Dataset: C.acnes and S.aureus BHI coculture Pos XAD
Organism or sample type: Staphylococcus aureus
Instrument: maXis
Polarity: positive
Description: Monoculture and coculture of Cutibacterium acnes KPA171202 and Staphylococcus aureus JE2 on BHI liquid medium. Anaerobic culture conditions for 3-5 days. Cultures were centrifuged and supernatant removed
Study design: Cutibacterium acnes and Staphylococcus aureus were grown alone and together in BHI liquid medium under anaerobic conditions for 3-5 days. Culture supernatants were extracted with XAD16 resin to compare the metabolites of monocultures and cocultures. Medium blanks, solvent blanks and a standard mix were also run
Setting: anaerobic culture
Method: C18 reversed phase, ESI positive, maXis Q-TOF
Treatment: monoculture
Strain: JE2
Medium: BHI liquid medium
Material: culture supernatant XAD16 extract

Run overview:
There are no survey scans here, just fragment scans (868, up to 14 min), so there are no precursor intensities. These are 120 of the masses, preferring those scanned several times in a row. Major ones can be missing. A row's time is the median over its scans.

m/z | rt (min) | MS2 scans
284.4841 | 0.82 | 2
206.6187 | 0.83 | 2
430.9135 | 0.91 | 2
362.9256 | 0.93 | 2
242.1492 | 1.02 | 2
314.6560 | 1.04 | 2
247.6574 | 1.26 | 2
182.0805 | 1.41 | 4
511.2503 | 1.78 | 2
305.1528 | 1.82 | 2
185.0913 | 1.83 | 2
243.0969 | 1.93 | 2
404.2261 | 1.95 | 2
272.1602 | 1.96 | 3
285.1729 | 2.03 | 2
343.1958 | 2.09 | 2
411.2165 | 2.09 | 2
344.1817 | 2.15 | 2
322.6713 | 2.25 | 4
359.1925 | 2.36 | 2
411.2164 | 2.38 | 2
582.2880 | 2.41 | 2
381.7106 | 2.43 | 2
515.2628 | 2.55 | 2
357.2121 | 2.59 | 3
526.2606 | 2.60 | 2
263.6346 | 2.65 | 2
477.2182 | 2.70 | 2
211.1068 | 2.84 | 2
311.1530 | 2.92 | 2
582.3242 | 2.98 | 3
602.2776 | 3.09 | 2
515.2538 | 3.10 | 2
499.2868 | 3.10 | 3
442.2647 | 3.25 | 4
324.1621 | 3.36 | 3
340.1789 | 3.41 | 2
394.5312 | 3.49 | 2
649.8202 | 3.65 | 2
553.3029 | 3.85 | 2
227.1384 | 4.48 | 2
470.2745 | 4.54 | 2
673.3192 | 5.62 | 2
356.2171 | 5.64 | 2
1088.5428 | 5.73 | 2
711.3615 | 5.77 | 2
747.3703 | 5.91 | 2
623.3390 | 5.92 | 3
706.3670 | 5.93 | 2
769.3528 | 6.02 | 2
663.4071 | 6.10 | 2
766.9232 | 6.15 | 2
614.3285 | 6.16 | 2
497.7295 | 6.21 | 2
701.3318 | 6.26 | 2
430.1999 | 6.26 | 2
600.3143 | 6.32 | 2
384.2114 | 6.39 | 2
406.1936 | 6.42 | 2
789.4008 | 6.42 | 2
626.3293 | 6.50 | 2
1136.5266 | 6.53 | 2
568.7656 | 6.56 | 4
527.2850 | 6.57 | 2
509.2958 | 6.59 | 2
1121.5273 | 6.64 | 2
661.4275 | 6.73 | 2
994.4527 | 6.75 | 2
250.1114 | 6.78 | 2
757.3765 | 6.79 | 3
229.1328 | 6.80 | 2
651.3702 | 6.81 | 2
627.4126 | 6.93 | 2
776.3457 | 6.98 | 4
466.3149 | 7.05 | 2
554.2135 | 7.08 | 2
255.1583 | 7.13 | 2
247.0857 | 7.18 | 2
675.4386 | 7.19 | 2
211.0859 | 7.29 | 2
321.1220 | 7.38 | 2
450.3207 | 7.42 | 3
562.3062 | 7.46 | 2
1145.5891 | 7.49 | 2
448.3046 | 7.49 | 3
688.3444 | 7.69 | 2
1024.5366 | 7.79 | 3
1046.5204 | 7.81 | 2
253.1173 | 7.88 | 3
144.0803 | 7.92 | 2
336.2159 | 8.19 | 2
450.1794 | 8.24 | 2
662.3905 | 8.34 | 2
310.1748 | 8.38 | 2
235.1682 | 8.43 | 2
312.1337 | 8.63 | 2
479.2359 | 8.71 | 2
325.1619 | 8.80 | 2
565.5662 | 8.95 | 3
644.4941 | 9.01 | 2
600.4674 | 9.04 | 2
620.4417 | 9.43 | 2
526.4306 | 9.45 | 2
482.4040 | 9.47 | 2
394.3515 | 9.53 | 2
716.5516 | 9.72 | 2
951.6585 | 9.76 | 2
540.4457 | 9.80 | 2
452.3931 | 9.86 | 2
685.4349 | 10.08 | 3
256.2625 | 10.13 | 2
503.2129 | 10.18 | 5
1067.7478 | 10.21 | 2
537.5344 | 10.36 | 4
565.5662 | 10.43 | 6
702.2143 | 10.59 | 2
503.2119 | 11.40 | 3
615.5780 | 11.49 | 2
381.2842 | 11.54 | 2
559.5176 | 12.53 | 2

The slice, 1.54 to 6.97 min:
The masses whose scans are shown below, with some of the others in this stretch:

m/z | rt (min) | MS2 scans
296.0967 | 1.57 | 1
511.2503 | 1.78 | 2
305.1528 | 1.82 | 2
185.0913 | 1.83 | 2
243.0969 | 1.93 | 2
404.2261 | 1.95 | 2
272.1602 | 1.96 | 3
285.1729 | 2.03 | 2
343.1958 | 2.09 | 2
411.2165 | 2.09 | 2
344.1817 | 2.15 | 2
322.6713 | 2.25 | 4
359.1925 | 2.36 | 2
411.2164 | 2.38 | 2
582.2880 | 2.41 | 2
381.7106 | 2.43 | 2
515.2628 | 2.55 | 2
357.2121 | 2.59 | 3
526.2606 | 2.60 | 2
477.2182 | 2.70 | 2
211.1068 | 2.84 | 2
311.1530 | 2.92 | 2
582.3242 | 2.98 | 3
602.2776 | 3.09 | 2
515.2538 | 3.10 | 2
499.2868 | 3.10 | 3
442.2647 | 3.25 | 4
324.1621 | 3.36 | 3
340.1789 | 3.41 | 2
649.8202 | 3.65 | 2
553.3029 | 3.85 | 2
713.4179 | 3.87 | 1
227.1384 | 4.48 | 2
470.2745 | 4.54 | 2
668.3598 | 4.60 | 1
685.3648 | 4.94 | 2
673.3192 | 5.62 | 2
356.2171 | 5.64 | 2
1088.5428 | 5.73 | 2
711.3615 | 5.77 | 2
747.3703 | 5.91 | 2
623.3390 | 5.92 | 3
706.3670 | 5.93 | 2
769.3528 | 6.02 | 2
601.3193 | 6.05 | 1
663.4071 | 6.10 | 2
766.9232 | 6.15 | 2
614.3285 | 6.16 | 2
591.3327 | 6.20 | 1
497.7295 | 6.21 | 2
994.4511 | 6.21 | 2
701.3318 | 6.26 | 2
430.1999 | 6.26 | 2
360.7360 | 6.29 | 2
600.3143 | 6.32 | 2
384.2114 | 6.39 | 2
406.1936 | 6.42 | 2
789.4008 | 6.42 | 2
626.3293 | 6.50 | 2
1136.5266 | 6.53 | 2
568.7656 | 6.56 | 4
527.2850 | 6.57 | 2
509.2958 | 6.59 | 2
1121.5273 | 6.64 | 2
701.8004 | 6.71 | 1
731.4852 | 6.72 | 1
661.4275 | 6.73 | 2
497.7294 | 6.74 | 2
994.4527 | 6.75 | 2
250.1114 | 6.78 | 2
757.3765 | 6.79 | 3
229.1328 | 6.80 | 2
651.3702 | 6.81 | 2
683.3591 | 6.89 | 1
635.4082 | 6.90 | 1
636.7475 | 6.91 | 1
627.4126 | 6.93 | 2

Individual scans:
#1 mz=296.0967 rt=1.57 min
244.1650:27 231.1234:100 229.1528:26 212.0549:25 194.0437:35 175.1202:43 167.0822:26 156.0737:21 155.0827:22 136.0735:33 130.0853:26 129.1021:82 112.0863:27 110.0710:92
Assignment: Small ions: 112.0863 C5H10N3+, 110.0710 C5H8N3+. Often a marker: 110.0710 (histidine immonium); isomers are possible.

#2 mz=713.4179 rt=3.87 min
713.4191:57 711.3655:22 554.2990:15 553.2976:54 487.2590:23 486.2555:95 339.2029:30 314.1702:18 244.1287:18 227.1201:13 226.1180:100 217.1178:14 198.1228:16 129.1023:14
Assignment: Tentative composition C32H57N8O10+. This ion alone may not settle the call.
Fragment ions:
129.1023 C6H13N2O+
198.1228 C9H16N3O2+
217.1178 C9H17N2O4+
226.1180 C10H16N3O3+
713.4191 C32H57N8O10+ precursor

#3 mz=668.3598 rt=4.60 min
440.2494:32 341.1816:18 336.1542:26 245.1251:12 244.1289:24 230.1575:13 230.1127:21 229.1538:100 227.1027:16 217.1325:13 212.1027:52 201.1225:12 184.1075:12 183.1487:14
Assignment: No confident match or formula.

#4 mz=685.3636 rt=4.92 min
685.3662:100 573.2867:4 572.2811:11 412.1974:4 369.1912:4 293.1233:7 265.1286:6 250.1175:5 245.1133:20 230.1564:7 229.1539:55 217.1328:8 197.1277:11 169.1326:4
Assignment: Small ions: 169.1326 C9H17N2O+.

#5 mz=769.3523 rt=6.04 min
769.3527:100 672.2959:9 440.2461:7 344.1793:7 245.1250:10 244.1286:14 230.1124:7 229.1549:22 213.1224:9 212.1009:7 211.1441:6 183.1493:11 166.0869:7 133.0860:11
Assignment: Tentative composition C39H50N6NaO9+. This ion alone may not settle the call.
Fragment ions:
183.1493 C10H19N2O+
213.1224 C10H17N2O3+
229.1549 C14H22NaO+
230.1124 C9H16N3O4+
244.1286 C10H18N3O4+
245.1250 C12H18N2NaO2+
440.2461 C18H35N5NaO6+
672.2959 C34H43N5NaO8+ loss of C5H7NO
769.3527 C39H50N6NaO9+ precursor

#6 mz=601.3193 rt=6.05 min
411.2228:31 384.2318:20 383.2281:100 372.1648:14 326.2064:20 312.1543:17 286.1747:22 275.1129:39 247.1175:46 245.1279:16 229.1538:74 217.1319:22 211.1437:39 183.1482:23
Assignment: Not annotated.

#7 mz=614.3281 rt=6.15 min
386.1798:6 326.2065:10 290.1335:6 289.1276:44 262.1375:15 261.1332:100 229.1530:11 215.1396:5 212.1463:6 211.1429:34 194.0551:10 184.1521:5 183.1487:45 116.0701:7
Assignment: Tentative composition C30H44N7O7+.
Fragment ions:
116.0701 C5H10NO2+
183.1487 C10H19N2O+
194.0551 C8H8N3O3+
211.1429 C11H19N2O2+
229.1530 C11H21N2O3+
386.1798 C19H24N5O4+

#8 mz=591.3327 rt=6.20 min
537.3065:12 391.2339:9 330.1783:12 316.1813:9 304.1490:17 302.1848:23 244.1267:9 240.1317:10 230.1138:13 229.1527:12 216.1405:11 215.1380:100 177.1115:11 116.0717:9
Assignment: Unknown.

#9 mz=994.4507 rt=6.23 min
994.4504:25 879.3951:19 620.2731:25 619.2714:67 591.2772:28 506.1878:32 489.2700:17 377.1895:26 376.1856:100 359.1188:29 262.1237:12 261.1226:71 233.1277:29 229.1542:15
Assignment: Tentative composition C47H64N9O15+.
Fragment ions:
229.1542 C11H21N2O3+
233.1277 C13H17N2O2+
261.1226 C14H17N2O3+
994.4504 C47H64N9O15+ precursor

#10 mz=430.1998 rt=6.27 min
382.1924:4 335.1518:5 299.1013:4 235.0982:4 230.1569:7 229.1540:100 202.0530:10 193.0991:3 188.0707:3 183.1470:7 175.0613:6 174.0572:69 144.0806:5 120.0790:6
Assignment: Ion C19H32N3O6S+, likely [M+H]+ of C19H31N3O6S; structure open.
Fragment ions:
144.0806 C10H10N+
174.0572 C7H12NO2S+
202.0530 C8H12NO3S+
229.1540 C11H21N2O3+
335.1518 C15H27O6S+ loss of C4H5N3

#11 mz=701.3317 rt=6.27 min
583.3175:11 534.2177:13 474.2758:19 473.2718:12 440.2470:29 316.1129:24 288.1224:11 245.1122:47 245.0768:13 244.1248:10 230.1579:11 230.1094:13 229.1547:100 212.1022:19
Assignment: Candidate ion formulas, none certain: C37H48F3N4O4S+ 0.38.

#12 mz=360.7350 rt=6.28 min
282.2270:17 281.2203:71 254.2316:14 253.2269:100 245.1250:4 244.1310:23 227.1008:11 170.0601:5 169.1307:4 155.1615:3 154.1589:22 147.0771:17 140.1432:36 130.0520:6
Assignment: Small ions: 154.1589 C10H20N+, 140.1432 C9H18N+.

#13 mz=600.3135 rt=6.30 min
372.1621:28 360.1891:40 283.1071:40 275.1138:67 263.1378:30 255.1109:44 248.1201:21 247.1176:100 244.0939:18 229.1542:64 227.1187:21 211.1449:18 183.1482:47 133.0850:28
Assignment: Tentative composition C29H42N7O7+.
Fragment ions:
183.1482 C10H19N2O+
229.1542 C11H21N2O3+
244.0939 C10H10N7O+
263.1378 C14H19N2O3+
275.1138 C13H15N4O3+
283.1071 C16H15N2O3+
372.1621 C13H22N7O6+

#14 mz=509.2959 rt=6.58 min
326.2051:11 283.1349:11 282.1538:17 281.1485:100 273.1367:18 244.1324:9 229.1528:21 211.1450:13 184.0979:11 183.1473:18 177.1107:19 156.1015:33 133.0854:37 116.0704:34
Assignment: Small ions: 156.1015 C8H14NO2+, 133.0854 C6H13O3+, 116.0704 C5H10NO2+. Often a marker: 133.0854 (polyethylene glycol unit); isomers are possible.

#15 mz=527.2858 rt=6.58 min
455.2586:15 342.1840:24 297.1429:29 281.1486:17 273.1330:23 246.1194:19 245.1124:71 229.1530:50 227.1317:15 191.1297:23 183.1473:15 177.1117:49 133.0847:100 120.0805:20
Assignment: Small ions: 120.0805 C8H10N+. Often a marker: 120.0805 (phenylalanine immonium); isomers are possible.

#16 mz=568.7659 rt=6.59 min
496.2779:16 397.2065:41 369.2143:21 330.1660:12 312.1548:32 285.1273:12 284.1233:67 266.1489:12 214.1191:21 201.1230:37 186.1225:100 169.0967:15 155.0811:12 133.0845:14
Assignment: Small ions: 169.0967 C8H13N2O2+, 155.0811 C7H11N2O2+.

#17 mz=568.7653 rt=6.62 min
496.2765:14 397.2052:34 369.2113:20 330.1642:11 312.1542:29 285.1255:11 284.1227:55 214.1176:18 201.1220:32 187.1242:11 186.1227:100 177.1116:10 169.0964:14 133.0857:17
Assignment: Small ions: 169.0964 C8H13N2O2+, 133.0857 C6H13O3+. Often a marker: 133.0857 (polyethylene glycol unit); isomers are possible.

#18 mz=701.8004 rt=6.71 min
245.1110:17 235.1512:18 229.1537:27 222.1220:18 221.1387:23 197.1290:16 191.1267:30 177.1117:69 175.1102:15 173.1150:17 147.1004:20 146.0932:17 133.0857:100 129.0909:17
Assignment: Small ions: 133.0857 C6H13O3+, 129.0909 C7H13O2+. Often a marker: 133.0857 (polyethylene glycol unit); isomers are possible.

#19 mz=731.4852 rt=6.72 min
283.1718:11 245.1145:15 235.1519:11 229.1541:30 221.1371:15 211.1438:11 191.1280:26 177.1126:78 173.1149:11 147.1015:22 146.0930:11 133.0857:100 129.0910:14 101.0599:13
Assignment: Small ions: 147.1015 C7H15O3+, 133.0857 C6H13O3+, 129.0910 C7H13O2+, 101.0599 C5H9O2+. Often a marker: 133.0857 (polyethylene glycol unit); isomers are possible.

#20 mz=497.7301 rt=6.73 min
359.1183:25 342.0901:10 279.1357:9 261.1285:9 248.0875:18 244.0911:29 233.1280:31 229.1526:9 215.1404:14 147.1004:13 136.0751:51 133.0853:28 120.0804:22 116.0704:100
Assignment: Small ions: 136.0751 C8H10NO+, 133.0853 C6H13O3+, 120.0804 C8H10N+, 116.0704 C5H10NO2+. Often a marker: 136.0751 (tyrosine immonium), 133.0853 (polyethylene glycol unit), 120.0804 (phenylalanine immonium); isomers are possible.

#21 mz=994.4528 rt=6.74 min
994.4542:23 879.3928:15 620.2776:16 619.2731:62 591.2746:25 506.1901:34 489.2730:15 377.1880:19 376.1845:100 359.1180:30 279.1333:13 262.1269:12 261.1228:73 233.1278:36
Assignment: Tentative composition C47H64N9O15+.
Fragment ions:
233.1278 C13H17N2O2+
261.1228 C14H17N2O3+
376.1845 C19H26N3O5+
879.3928 C38H57N9O15+•
994.4542 C47H64N9O15+ precursor

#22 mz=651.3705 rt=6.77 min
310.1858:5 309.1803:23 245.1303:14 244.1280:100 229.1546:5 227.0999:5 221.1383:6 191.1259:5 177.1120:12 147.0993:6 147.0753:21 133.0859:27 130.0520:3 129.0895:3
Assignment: Tentative composition C31H51N6O9+. A better scan would help confirm this.
Fragment ions:
147.0753 C5H11N2O3+
229.1546 C11H21N2O3+
244.1280 C10H18N3O4+

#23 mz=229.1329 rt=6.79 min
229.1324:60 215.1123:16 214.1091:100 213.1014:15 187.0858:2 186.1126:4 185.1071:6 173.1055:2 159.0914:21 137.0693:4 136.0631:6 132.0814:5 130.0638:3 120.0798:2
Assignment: [M+H]+ of C14H16N2O, probably Aureusimine B, CC(C)c1ncc(Cc2ccccc2)[nH]c1=O.
Fragment ions:
159.0914 C10H11N2+ loss of C4H6O
185.1071 C12H13N2+ loss of C2H4O
213.1014 C13H13N2O+ loss of CH4
214.1091 C13H14N2O+•
229.1324 C14H17N2O+ precursor
Ranked candidates for C14H16N2O [M+H]+:
Aureusimine B, CC(C)c1ncc(Cc2ccccc2)[nH]c1=O 72%
not listed 28%

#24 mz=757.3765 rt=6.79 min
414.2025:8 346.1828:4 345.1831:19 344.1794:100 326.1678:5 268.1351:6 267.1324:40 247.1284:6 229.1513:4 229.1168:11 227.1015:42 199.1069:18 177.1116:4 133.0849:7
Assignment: Tentative composition C37H53N6O11+.
Fragment ions:
199.1069 C9H15N2O3+
227.1015 C10H15N2O4+
229.1168 C10H17N2O4+
267.1324 C13H19N2O4+
344.1794 C15H26N3O6+

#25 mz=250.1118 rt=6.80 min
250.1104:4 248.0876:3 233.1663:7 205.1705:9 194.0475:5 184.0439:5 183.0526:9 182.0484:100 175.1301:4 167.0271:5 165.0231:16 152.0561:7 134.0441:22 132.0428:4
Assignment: Tentatively N-(3-methylbut-2-enyl)-2-methylsulfanyl-7H-purin-6-amine, CSc1nc(NCC=C(C)C)c2[nH]cnc2n1 (C11H15N5S, [M+H]+). A better scan would help confirm this.
Fragment ions:
165.0231 C6H5N4S+ loss of C5H11N
182.0484 C6H8N5S+ loss of C5H8
250.1104 C11H16N5S+ precursor
Ranked candidates for C11H15N5S [M+H]+:
N-(3-methylbut-2-enyl)-2-methylsulfanyl-7H-purin-6-amine, CSc1nc(NCC=C(C)C)c2[nH]cnc2n1 52%
not listed 48%

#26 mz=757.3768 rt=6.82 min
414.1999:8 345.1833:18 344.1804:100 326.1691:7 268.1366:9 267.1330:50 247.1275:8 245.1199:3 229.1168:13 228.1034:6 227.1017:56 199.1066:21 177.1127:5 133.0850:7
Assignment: Tentative composition C37H53N6O11+.
Fragment ions:
199.1066 C9H15N2O3+
227.1017 C10H15N2O4+
229.1168 C10H17N2O4+
247.1275 C10H19N2O5+
267.1330 C13H19N2O4+
326.1691 C15H24N3O5+
344.1804 C15H26N3O6+
414.1999 C22H28N3O5+

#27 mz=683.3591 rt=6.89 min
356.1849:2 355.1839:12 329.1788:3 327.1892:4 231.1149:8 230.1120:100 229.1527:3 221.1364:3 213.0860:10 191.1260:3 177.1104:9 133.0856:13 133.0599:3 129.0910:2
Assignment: Small ions: 133.0856 C6H13O3+.

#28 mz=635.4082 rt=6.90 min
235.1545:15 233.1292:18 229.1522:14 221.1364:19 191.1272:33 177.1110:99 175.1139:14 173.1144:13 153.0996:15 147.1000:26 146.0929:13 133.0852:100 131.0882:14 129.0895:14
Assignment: Small ions: 133.0852 C6H13O3+. Often a marker: 133.0852 (polyethylene glycol unit); isomers are possible.

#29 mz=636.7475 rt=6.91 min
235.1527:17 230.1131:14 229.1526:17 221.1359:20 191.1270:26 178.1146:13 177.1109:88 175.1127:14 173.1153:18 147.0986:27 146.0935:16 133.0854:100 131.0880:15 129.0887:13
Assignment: Small ions: 133.0854 C6H13O3+. Often a marker: 133.0854 (polyethylene glycol unit); isomers are possible.

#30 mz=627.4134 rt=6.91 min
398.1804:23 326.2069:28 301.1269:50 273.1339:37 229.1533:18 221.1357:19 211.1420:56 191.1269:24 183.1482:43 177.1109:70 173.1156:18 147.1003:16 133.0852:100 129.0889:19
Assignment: Small ions: 133.0852 C6H13O3+. Often a marker: 133.0852 (polyethylene glycol unit); isomers are possible.

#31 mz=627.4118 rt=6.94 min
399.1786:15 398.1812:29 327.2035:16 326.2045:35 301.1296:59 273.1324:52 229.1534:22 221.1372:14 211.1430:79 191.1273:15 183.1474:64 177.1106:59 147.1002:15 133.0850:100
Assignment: Unassigned.

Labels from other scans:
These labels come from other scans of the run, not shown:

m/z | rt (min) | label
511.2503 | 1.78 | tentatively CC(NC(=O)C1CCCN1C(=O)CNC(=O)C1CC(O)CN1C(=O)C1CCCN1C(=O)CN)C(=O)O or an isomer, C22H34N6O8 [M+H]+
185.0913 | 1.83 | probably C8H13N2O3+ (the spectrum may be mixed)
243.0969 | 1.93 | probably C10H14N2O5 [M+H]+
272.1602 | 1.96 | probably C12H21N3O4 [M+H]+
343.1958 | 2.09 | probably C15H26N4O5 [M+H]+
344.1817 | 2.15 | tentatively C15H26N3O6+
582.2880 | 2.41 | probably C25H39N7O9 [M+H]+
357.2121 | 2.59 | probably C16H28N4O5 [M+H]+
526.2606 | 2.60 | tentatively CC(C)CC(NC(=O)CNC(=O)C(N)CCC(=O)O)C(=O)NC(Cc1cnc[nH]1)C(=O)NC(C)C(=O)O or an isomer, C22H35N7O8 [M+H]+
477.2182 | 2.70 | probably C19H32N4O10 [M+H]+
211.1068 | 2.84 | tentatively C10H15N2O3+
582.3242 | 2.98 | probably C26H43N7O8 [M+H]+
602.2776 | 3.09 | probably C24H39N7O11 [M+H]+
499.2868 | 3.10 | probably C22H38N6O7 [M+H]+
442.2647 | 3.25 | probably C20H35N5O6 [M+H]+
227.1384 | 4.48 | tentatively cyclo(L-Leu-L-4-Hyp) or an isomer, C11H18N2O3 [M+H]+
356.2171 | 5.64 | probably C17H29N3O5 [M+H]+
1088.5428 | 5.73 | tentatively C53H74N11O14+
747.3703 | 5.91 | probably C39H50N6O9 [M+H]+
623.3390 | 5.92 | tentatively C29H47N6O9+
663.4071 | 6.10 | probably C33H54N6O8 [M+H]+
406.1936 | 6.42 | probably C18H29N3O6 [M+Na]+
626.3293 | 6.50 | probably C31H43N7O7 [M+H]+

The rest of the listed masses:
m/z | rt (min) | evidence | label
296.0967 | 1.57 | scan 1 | unknown
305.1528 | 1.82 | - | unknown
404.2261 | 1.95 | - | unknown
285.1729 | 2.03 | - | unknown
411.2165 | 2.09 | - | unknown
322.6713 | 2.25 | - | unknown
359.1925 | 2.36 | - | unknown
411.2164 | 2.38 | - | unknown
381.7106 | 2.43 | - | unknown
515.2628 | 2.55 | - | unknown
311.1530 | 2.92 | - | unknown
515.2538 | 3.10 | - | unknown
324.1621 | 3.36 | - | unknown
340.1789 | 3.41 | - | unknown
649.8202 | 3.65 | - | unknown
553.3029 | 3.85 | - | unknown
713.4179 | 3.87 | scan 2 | tentatively C32H57N8O10+
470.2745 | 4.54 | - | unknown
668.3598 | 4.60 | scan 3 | unknown
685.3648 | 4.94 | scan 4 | unknown
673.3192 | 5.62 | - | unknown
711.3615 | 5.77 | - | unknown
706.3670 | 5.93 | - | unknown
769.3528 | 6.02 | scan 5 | tentatively C39H50N6NaO9+
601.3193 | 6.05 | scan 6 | unknown
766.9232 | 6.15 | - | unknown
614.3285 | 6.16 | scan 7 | tentatively C30H44N7O7+
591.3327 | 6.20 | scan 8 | unknown
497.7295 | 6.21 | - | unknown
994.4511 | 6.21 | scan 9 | tentatively C47H64N9O15+
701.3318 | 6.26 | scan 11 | unknown
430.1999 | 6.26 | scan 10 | probably C19H31N3O6S [M+H]+
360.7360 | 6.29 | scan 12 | unknown
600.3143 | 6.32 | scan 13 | tentatively C29H42N7O7+
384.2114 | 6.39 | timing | probably [M+H]+ of the molecule that gives 406.1936 (C18H29N3O6)
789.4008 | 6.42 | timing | probably [2M+Na]+ of the molecule that gives 406.1936 (C18H29N3O6)
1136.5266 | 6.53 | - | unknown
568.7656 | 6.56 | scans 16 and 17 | unknown
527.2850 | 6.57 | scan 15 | unknown
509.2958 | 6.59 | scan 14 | unknown
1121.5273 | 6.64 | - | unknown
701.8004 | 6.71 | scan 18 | unknown
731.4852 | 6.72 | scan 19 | unknown
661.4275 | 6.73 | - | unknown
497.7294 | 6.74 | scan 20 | unknown
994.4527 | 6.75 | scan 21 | tentatively C47H64N9O15+
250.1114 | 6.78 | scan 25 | tentatively N-(3-methylbut-2-enyl)-2-methylsulfanyl-7H-purin-6-amine, C11H15N5S [M+H]+
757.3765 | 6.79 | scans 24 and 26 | tentatively C37H53N6O11+
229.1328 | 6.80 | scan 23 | likely Aureusimine B, C14H16N2O [M+H]+
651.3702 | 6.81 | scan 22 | tentatively C31H51N6O9+
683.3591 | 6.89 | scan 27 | unknown
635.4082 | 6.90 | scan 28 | unknown
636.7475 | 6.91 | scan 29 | unknown
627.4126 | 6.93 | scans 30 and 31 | unknown

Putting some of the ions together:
- At 6.42 min, 3 masses probably come from one molecule, C18H29N3O6: 406.1936 [M+Na]+, 384.2114 [M+H]+ and 789.4008 [2M+Na]+.